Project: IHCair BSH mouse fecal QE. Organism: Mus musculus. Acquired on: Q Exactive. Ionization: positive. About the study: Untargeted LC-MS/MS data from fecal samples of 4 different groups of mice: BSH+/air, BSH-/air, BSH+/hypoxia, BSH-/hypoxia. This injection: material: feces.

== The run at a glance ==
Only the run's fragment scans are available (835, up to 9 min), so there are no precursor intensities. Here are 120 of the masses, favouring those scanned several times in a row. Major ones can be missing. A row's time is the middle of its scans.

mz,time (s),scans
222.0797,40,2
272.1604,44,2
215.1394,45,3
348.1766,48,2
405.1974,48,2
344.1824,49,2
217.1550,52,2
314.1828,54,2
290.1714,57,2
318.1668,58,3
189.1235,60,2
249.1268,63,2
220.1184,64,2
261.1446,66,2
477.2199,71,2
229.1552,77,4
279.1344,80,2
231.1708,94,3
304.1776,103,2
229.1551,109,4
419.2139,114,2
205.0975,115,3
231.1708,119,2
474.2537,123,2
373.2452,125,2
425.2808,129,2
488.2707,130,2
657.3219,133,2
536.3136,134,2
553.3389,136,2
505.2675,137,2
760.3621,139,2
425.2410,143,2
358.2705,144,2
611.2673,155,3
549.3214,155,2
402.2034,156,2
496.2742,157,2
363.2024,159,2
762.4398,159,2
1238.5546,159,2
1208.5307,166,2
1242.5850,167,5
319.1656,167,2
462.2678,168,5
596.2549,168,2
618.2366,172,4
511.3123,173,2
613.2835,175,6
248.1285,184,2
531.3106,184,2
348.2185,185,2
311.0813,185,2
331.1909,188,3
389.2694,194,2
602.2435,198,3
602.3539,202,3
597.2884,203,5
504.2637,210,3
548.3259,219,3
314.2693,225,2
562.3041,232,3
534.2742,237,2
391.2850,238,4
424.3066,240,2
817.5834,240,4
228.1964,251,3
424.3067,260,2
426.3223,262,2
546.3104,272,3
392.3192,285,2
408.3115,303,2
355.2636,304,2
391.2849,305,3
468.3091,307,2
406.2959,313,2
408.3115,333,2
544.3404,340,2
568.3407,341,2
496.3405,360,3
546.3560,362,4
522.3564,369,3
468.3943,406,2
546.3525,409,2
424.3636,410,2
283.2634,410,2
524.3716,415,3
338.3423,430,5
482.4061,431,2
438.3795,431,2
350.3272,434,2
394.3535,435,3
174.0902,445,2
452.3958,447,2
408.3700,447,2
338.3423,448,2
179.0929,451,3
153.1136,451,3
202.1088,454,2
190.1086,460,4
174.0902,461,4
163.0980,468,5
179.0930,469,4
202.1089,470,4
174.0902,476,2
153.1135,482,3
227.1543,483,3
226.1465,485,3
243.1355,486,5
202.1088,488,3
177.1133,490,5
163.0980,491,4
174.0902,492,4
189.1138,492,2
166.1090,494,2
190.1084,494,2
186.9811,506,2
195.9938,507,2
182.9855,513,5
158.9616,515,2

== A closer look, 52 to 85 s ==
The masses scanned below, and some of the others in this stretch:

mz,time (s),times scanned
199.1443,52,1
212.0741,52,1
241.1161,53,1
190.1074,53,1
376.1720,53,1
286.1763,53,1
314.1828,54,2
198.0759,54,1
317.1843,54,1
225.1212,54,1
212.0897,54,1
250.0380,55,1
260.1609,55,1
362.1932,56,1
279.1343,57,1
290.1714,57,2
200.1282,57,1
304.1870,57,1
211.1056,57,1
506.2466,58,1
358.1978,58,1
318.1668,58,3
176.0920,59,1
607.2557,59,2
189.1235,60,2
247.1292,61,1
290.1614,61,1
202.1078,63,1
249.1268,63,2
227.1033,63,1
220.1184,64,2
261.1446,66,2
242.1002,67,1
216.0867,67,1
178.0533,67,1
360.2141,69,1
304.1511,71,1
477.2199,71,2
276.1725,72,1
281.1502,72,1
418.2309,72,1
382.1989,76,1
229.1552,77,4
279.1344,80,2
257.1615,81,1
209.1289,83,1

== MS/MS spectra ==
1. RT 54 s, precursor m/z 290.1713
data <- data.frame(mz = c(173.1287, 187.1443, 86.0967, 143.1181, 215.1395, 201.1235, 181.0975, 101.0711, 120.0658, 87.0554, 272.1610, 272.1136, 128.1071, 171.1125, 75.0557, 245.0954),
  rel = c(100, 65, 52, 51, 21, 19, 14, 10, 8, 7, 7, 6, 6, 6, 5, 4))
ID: Likely formula C12H23N3O5 ([M+H]+, ion C12H24N3O5+). Estimated probability 0.94.
Peak formulas, by exact mass:
75.0557 C2H7N2O+
86.0967 C5H12N+
87.0554 C3H7N2O+
101.0711 C4H9N2O+
120.0658 C4H10NO3+
128.1071 C7H14NO+
143.1181 C7H15N2O+
171.1125 C8H15N2O2+
173.1287 C8H17N2O2+
181.0975 C9H13N2O2+
187.1443 C9H19N2O2+
201.1235 C9H17N2O3+
215.1395 C10H19N2O3+
272.1610 C12H22N3O4+
Candidates for C12H23N3O5 [M+H]+, with the chance of each:
8% Leu-Ser-Ala, CC(C)CC(N)C(=O)NC(CO)C(=O)NC(C)C(=O)O
7% Ser-Leu-Ala, CC(C)CC(NC(=O)C(N)CO)C(=O)NC(C)C(=O)O
6% Gly-Leu-Thr, CC(C)CC(NC(=O)CN)C(=O)NC(C(=O)O)C(C)O
79% none of these

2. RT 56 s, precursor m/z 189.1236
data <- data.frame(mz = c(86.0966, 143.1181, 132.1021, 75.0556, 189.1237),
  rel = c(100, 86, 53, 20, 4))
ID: Ion formula C8H17N2O3+; adduct and structure open. Estimated probability 1.00.
Peak formulas, by exact mass:
75.0556 C2H7N2O+
86.0966 C5H12N+
132.1021 C6H14NO2+
143.1181 C7H15N2O+
189.1237 C8H17N2O3+ precursor

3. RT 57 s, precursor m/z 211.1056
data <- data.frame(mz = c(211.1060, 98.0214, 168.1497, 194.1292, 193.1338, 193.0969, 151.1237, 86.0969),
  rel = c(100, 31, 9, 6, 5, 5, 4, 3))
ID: Likely formula C8H16N2O3 ([M+Na]+, ion C8H16N2NaO3+). Estimated probability 0.71.
Peak formulas, by exact mass:
86.0969 C5H12N+
98.0214 C2H5NNaO2+
211.1060 C8H16N2NaO3+ precursor

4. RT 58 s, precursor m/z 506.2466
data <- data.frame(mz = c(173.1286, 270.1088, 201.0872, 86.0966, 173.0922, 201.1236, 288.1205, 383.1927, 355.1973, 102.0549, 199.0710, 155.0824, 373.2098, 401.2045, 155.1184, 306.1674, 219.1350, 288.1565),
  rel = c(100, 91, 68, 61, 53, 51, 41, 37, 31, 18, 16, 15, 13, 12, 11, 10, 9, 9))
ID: Likely formula C20H35N5O10 ([M+H]+, ion C20H36N5O10+). Estimated probability 0.99. Class: Polypeptides.
Peak formulas, by exact mass:
86.0966 C5H12N+
102.0549 C4H8NO2+
155.0824 C7H11N2O2+
155.1184 C8H15N2O+
173.0922 C7H13N2O3+
173.1286 C8H17N2O2+
199.0710 C8H11N2O4+
201.0872 C8H13N2O4+
201.1236 C9H17N2O3+
219.1350 C9H19N2O4+
270.1088 C11H16N3O5+
288.1565 C12H22N3O5+
306.1674 C12H24N3O6+
401.2045 C17H29N4O7+
Candidates for C20H35N5O10 [M+H]+, with the chance of each:
15% CCC(C)C(NC(=O)C(CO)NC(=O)C(CCC(=O)O)NC(=O)C(C)N)C(=O)NC(CO)C(=O)O (in silico)
85% none of these

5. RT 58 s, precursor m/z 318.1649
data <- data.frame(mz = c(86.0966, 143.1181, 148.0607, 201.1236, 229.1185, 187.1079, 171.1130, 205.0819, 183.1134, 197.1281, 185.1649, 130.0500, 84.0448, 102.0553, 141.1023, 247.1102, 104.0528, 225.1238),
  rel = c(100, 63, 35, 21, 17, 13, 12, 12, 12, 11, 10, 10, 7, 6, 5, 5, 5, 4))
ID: Likely formula C13H23N3O6 ([M+H]+, ion C13H24N3O6+). Estimated probability 0.99.
Peak formulas, by exact mass:
84.0448 C4H6NO+
86.0966 C5H12N+
102.0553 C4H8NO2+
130.0500 C5H8NO3+
141.1023 C7H13N2O+
143.1181 C7H15N2O+
148.0607 C5H10NO4+
171.1130 C8H15N2O2+
183.1134 C9H15N2O2+
185.1649 C10H21N2O+
187.1079 C8H15N2O3+
197.1281 C10H17N2O2+
201.1236 C9H17N2O3+
205.0819 C7H13N2O5+
225.1238 C11H17N2O3+
229.1185 C10H17N2O4+
Candidates for C13H23N3O6 [M+H]+, with the chance of each:
10% Leu-Gly-Glu, CC(C)CC(N)C(=O)NCC(=O)NC(CCC(=O)O)C(=O)O
4% Ile-Gly-Glu, CCC(C)C(N)C(=O)NCC(=O)NC(CCC(=O)O)C(=O)O
86% none of these

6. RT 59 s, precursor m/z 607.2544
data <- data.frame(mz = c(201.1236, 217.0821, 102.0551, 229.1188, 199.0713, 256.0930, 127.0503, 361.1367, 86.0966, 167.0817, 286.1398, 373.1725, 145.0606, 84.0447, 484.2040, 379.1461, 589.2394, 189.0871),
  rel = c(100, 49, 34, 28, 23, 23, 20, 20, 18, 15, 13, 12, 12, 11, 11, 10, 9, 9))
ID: Likely formula C23H38N6O13 ([M+H]+, ion C23H39N6O13+). Estimated probability 0.98.
Peak formulas, by exact mass:
84.0447 C4H6NO+
86.0966 C5H12N+
102.0551 C4H8NO2+
127.0503 C5H7N2O2+
145.0606 C5H9N2O3+
167.0817 C8H11N2O2+
189.0871 C7H13N2O4+
199.0713 C8H11N2O4+
201.1236 C9H17N2O3+
217.0821 C8H13N2O5+
229.1188 C10H17N2O4+
256.0930 C10H14N3O5+
286.1398 C12H20N3O5+
361.1367 C13H21N4O8+
373.1725 C15H25N4O7+

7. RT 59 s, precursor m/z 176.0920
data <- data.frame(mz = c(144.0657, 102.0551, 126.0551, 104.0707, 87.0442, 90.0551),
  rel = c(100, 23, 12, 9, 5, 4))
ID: Likely formula C7H13NO4 ([M+H]+, ion C7H14NO4+). Estimated probability 0.98. Class: Carboxylic acids and derivatives.
Peak formulas, by exact mass:
87.0442 C4H7O2+
90.0551 C3H8NO2+
102.0551 C4H8NO2+
104.0707 C4H10NO2+
126.0551 C6H8NO2+
144.0657 C6H10NO3+
Candidates for C7H13NO4 [M+H]+, with the chance of each:
14% COC(=O)CCNC(=O)C(C)O (in silico)
86% none of these

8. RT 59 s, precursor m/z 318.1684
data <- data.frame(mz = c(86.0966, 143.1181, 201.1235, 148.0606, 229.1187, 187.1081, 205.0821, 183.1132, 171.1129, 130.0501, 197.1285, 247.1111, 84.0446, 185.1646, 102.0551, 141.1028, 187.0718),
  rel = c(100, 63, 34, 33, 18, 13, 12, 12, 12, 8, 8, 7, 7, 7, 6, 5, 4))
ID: Fragments with one fitting formula: 171.1129 C8H15N2O2+, 148.0606 C5H10NO4+, 143.1181 C7H15N2O+, 141.1028 C7H13N2O+, 130.0501 C5H8NO3+, 102.0551 C4H8NO2+, 86.0966 C5H12N+, 84.0446 C4H6NO+. Commonly read as 86.0966 (leucine or isoleucine immonium), though other structures fit. No confident formula. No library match.

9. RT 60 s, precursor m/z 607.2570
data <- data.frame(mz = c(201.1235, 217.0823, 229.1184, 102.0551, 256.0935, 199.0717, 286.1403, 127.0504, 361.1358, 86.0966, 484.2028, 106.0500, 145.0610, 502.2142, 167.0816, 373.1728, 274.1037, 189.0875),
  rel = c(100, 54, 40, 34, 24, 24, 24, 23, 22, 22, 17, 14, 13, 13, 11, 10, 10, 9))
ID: Likely formula C23H38N6O13 ([M+H]+, ion C23H39N6O13+). Estimated probability 0.98. Class: Polypeptides.
Peak formulas, by exact mass:
86.0966 C5H12N+
102.0551 C4H8NO2+
106.0500 C3H8NO3+
127.0504 C5H7N2O2+
145.0610 C5H9N2O3+
167.0816 C8H11N2O2+
189.0875 C7H13N2O4+
199.0717 C8H11N2O4+
201.1235 C9H17N2O3+
217.0823 C8H13N2O5+
229.1184 C10H17N2O4+
256.0935 C10H14N3O5+
274.1037 C10H16N3O6+
286.1403 C12H20N3O5+
373.1728 C15H25N4O7+
502.2142 C20H32N5O10+

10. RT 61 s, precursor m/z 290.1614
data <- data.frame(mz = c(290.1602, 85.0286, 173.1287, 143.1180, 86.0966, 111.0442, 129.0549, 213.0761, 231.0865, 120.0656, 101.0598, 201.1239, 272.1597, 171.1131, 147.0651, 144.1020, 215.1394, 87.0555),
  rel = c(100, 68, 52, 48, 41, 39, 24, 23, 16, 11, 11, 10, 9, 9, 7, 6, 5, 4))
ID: Fragments are those of a acylcarnitine. Mass fits CAR 6:1;O2, C13H23NO6, as [M+H]+.
Peak formulas, by exact mass:
85.0286 C4H5O2+
86.0966 C5H12N+
101.0598 C5H9O2+
111.0442 C6H7O2+
120.0656 C4H10NO3+
129.0549 C6H9O3+
144.1020 C7H14NO2+
147.0651 C6H11O4+
213.0761 C10H13O5+
231.0865 C10H15O6+
290.1602 C13H24NO6+ precursor

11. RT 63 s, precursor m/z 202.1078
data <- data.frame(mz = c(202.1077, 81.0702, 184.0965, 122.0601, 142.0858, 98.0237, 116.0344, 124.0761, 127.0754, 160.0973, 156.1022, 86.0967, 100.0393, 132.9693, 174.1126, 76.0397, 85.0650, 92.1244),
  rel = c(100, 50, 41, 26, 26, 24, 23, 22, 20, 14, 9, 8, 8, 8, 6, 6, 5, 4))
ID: Ion formula C9H16NO4+; adduct and structure open. Estimated probability 1.00.
Peak formulas, by exact mass:
76.0397 C2H6NO2+
81.0702 C6H9+
85.0650 C5H9O+
86.0967 C5H12N+
98.0237 C4H4NO2+
100.0393 C4H6NO2+
116.0344 C4H6NO3+
122.0601 C7H8NO+
124.0761 C7H10NO+
127.0754 C7H11O2+
142.0858 C7H12NO2+
156.1022 C8H14NO2+
160.0973 C7H14NO3+
174.1126 C8H16NO3+
184.0965 C9H14NO3+
202.1077 C9H16NO4+ precursor

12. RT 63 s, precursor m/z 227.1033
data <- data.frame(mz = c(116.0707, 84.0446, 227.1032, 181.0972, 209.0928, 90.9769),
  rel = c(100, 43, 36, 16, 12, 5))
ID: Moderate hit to PyroGlu-Pro, O=C1CCC(C(=O)N2CCCC2C(=O)O)N1; C10H14N2O4 as [M+H]+. The formula is firmer than the structure.
Peak formulas, by exact mass:
84.0446 C4H6NO+
116.0707 C5H10NO2+
181.0972 C9H13N2O2+
209.0928 C10H13N2O3+
227.1032 C10H15N2O4+ precursor

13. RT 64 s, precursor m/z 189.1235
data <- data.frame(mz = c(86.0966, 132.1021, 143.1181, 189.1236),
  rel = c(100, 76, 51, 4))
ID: Elutes with scan 3, and together they fit one molecule, C8H16N2O3, as [M+Na]+ there and [M+H]+ here. So this ion is probably C8H17N2O3+.
Peak formulas, by exact mass:
86.0966 C5H12N+
132.1021 C6H14NO2+
143.1181 C7H15N2O+
189.1236 C8H17N2O3+ precursor
Candidates for C8H16N2O3 [M+H]+, with the chance of each:
16% Gly-Ile, CCC(C)C(NC(=O)CN)C(=O)O
12% Gly-Leu, CC(C)CC(NC(=O)CN)C(=O)O
72% none of these

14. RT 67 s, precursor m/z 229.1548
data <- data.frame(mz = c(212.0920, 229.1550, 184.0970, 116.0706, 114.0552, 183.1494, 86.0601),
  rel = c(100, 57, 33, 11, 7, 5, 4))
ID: Likely formula C11H20N2O3 ([M+H]+, ion C11H21N2O3+).

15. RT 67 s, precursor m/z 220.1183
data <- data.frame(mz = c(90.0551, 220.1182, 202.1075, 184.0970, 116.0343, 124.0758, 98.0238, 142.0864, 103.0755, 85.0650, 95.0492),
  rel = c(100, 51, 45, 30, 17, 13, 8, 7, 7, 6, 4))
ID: C9H17NO5, seen as [M+H]+. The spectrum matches pantothenic acid, CC(C)(CO)C(O)C(=O)NCCC(=O)O (MSI level 2). Isomers are not excluded.
Peak formulas, by exact mass:
85.0650 C5H9O+
90.0551 C3H8NO2+
95.0492 C6H7O+
98.0238 C4H4NO2+
103.0755 C5H11O2+ (*C(O)C(C)(C)CO)
116.0343 C4H6NO3+ (*C(=O)NCCC(=O)O)
124.0758 C7H10NO+
142.0864 C7H12NO2+
184.0970 C9H14NO3+
202.1075 C9H16NO4+
220.1182 C9H18NO5+ precursor

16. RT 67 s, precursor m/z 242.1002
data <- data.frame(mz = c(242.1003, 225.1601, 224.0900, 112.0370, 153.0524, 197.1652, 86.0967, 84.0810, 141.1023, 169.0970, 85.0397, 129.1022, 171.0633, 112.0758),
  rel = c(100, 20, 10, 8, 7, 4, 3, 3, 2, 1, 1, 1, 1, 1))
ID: Appears at about the same time as scan 15, and together they fit one molecule, C9H17NO5, as [M+H]+ there and [M+Na]+ here. So this ion is probably C9H17NNaO5+.
Peak formulas, by exact mass:
84.0810 C5H10N+
86.0967 C5H12N+
112.0370 C3H7NNaO2+
112.0758 C6H10NO+
153.0524 C6H10NaO3+
171.0633 C6H12NaO4+
224.0900 C9H15NNaO4+
242.1003 C9H17NNaO5+ precursor

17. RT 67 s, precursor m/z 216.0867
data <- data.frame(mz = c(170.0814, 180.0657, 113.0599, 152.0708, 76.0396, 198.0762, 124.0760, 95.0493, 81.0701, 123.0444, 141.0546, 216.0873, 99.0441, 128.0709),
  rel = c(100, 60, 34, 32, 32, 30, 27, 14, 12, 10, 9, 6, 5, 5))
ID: Likely formula C9H13NO5 ([M+H]+, ion C9H14NO5+). Estimated probability 0.96.
Peak formulas, by exact mass:
76.0396 C2H6NO2+
81.0701 C6H9+
95.0493 C6H7O+
99.0441 C5H7O2+
113.0599 C6H9O2+
123.0444 C7H7O2+
124.0760 C7H10NO+
128.0709 C6H10NO2+
141.0546 C7H9O3+
152.0708 C8H10NO2+
170.0814 C8H12NO3+
180.0657 C9H10NO3+
198.0762 C9H12NO4+
216.0873 C9H14NO5+ precursor

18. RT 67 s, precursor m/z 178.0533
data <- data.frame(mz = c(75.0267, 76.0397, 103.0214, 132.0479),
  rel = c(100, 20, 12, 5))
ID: Likely formula C6H11NO3S ([M+H]+, ion C6H12NO3S+). Estimated probability 0.99.
Peak formulas, by exact mass:
75.0267 C3H7S+
76.0397 C2H6NO2+
103.0214 C4H7OS+
132.0479 C5H10NOS+
Candidates for C6H11NO3S [M+H]+, with the chance of each:
20% 2-(3-methylsulfanylpropanoylamino)acetic acid, CSCCC(=O)NCC(=O)O (in silico)
80% none of these

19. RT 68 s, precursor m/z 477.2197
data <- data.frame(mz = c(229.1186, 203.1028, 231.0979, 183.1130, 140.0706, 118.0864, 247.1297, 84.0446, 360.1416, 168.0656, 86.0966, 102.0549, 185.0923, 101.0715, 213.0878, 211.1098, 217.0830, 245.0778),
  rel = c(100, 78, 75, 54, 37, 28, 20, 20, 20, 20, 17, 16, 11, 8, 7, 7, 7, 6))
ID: Likely formula C19H32N4O10 ([M+H]+, ion C19H33N4O10+). Estimated probability 0.98.
Peak formulas, by exact mass:
84.0446 C4H6NO+
86.0966 C5H12N+
101.0715 C4H9N2O+
102.0549 C4H8NO2+
118.0864 C5H12NO2+
140.0706 C7H10NO2+
168.0656 C8H10NO3+
183.1130 C9H15N2O2+
185.0923 C8H13N2O3+
203.1028 C8H15N2O4+
213.0878 C9H13N2O4+
217.0830 C8H13N2O5+
229.1186 C10H17N2O4+
231.0979 C9H15N2O5+
245.0778 C9H13N2O6+
247.1297 C10H19N2O5+
360.1416 C14H22N3O8+
Candidates for C19H32N4O10 [M+H]+, with the chance of each:
16% CC(C)C(NC(=O)C(CCC(=O)O)NC(=O)C(CCC(=O)O)NC(=O)C(N)C(C)O)C(=O)O (in silico)
84% none of these

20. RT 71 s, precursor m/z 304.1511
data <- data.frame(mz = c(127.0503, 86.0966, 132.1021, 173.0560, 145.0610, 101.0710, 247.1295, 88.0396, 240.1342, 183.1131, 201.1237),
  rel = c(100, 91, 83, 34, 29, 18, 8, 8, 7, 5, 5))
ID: Likely formula C12H21N3O6 ([M+H]+, ion C12H22N3O6+). Estimated probability 0.98.
Peak formulas, by exact mass:
86.0966 C5H12N+
88.0396 C3H6NO2+
101.0710 C4H9N2O+
127.0503 C5H7N2O2+
132.1021 C6H14NO2+
145.0610 C5H9N2O3+
173.0560 C6H9N2O4+
183.1131 C9H15N2O2+
201.1237 C9H17N2O3+
240.1342 C11H18N3O3+
247.1295 C10H19N2O5+
Candidates for C12H21N3O6 [M+H]+, with the chance of each:
11% Gly-Asp-Leu, CC(C)CC(NC(=O)C(CC(=O)O)NC(=O)CN)C(=O)O
11% Gly-Asp-Ile, CCC(C)C(NC(=O)C(CC(=O)O)NC(=O)CN)C(=O)O
78% none of these

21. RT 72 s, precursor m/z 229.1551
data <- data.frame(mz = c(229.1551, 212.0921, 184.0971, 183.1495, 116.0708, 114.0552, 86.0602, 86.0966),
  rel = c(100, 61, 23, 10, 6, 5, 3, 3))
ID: Likely formula C11H20N2O3 ([M+H]+, ion C11H21N2O3+).

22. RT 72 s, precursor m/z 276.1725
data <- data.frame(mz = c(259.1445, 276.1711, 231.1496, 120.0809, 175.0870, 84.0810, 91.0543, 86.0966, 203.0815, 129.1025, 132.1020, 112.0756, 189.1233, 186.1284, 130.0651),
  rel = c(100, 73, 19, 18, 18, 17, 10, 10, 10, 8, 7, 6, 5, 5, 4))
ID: Ion formula C15H22N3O2+; adduct and structure open. Estimated probability 1.00.
Peak formulas, by exact mass:
84.0810 C5H10N+
86.0966 C5H12N+
91.0543 C7H7+
112.0756 C6H10NO+
120.0809 C8H10N+
129.1025 C6H13N2O+
130.0651 C9H8N+
132.1020 C6H14NO2+
175.0870 C10H11N2O+
186.1284 C13H16N+
203.0815 C11H11N2O2+
231.1496 C14H19N2O+
259.1445 C15H19N2O2+
276.1711 C15H22N3O2+ precursor
Candidates for C15H21N3O2 [M+H]+, with the chance of each:
41% 3-(4-aminobutyl)-6-benzylpiperazine-2,5-dione, NCCCCC1NC(=O)C(Cc2ccccc2)NC1=O
59% none of these

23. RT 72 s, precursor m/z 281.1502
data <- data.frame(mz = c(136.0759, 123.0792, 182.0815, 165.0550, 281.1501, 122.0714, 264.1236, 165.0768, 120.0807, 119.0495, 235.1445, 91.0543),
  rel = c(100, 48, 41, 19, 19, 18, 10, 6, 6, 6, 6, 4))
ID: Likely formula C14H20N2O4 ([M+H]+, ion C14H21N2O4+). Estimated probability 0.99.
Peak formulas, by exact mass:
91.0543 C7H7+
119.0495 C8H7O+
120.0807 C8H10N+
136.0759 C8H10NO+
165.0550 C9H9O3+
182.0815 C9H12NO3+
235.1445 C13H19N2O2+
264.1236 C14H18NO4+
281.1501 C14H21N2O4+ precursor
Candidates for C14H20N2O4 [M+H]+, with the chance of each:
7% 2-(5-aminopentanoylamino)-3-(4-hydroxyphenyl)propanoic acid, NCCCCC(=O)NC(Cc1ccc(O)cc1)C(=O)O
6% Val-Tyr, CC(C)C(N)C(=O)NC(Cc1ccc(O)cc1)C(=O)O
87% none of these

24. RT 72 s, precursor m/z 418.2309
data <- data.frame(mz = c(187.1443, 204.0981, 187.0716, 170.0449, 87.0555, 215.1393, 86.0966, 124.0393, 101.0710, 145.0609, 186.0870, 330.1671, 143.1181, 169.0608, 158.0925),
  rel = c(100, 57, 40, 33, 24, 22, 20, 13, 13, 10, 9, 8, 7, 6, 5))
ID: Likely formula C17H31N5O7 ([M+H]+, ion C17H32N5O7+). Estimated probability 0.97.
Peak formulas, by exact mass:
86.0966 C5H12N+
87.0555 C3H7N2O+
101.0710 C4H9N2O+
124.0393 C6H6NO2+
143.1181 C7H15N2O+
145.0609 C5H9N2O3+
158.0925 C6H12N3O2+
169.0608 C7H9N2O3+
170.0449 C7H8NO4+
186.0870 C7H12N3O3+
187.0716 C7H11N2O4+
187.1443 C9H19N2O2+
204.0981 C7H14N3O4+
215.1393 C10H19N2O3+
330.1671 C14H24N3O6+
Candidates for C17H31N5O7 [M+H]+, with the chance of each:
10% CC(C)CC(NC(=O)C(N)C(C)O)C(=O)NC(CC(N)=O)C(=O)NC(C)C(=O)O (in silico)
4% CCC(C)C(NC(=O)C(N)C(C)O)C(=O)NC(CC(N)=O)C(=O)NC(C)C(=O)O (in silico)
86% none of these

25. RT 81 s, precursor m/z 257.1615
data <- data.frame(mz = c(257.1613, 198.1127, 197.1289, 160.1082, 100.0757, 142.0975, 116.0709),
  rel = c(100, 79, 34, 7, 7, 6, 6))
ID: Likely formula C11H20N4O3 ([M+H]+, ion C11H21N4O3+). Estimated probability 0.96. Class: Carboxylic acids and derivatives.
Peak formulas, by exact mass:
100.0757 C5H10NO+
116.0709 C5H10NO2+
142.0975 C6H12N3O+
160.1082 C6H14N3O2+
197.1289 C10H17N2O2+
198.1127 C10H16NO3+
257.1613 C11H21N4O3+ precursor
Candidates for C11H20N4O3 [M+H]+, with the chance of each:
20% N=C(N)NCCCCC(=O)N1CCCC1C(=O)O (in silico)
80% none of these

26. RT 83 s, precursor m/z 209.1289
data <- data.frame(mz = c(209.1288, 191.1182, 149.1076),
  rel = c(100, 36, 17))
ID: Ion formula C11H17N2O2+; adduct and structure open. Estimated probability 1.00.
Peak formulas, by exact mass:
149.1076 C9H13N2+
191.1182 C11H15N2O+
209.1288 C11H17N2O2+ precursor

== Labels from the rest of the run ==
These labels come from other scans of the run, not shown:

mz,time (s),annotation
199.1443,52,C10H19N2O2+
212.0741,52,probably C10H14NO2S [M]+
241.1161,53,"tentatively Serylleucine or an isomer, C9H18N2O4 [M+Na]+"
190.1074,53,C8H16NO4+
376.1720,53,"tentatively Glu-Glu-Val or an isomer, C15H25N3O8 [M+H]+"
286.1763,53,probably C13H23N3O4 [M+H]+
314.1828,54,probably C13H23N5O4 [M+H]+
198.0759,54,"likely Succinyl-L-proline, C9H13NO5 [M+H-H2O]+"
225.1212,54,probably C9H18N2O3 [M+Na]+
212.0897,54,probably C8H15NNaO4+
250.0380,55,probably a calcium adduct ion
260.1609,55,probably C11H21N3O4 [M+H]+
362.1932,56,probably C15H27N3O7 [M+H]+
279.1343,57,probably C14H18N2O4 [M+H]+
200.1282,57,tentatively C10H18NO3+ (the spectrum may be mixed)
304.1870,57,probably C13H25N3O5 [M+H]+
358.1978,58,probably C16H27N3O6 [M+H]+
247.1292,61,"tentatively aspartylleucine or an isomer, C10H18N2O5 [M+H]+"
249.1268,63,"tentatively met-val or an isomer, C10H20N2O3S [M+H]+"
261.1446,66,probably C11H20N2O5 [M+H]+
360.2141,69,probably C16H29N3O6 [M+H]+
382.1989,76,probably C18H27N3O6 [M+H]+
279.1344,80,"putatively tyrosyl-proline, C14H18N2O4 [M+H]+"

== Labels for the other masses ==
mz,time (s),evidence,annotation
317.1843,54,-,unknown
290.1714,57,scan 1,probably C12H23N3O5 [M+H]+
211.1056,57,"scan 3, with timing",probably [M+Na]+ of the molecule that gives 189.1235 (C8H16N2O3)
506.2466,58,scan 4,probably C20H35N5O10 [M+H]+
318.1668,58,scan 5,probably C13H23N3O6 [M+H]+
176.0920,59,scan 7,probably C7H13NO4 [M+H]+
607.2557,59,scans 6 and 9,probably C23H38N6O13 [M+H]+
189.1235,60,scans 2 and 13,probably C8H16N2O3 [M+H]+
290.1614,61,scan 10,"CAR 6:1;O2, C13H23NO6 [M+H]+"
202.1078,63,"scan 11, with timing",probably [M+H-H2O]+ of the molecule that gives 220.1184 (putatively pantothenic acid)
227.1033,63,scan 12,"tentatively PyroGlu-Pro or an isomer, C10H14N2O4 [M+H]+"
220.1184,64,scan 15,"putatively pantothenic acid, C9H17NO5 [M+H]+"
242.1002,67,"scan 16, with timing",probably [M+Na]+ of the molecule that gives 220.1184 (putatively pantothenic acid)
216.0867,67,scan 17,probably C9H13NO5 [M+H]+
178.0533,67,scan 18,probably C6H11NO3S [M+H]+
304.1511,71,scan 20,probably C12H21N3O6 [M+H]+
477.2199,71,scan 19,probably C19H32N4O10 [M+H]+
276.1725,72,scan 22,C15H22N3O2+
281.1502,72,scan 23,probably C14H20N2O4 [M+H]+
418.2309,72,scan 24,probably C17H31N5O7 [M+H]+
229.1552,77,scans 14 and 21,probably C11H20N2O3 [M+H]+
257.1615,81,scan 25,probably C11H20N4O3 [M+H]+
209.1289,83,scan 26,C11H17N2O2+

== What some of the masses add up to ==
- At 60 s, 2 masses probably come from one molecule, C8H16N2O3: 189.1235 [M+H]+ and 211.1056 [M+Na]+.
- At 64 s, 3 masses probably come from one molecule, putatively pantothenic acid (C9H17NO5): 220.1184 [M+H]+, 242.1002 [M+Na]+ and 202.1078 [M+H-H2O]+.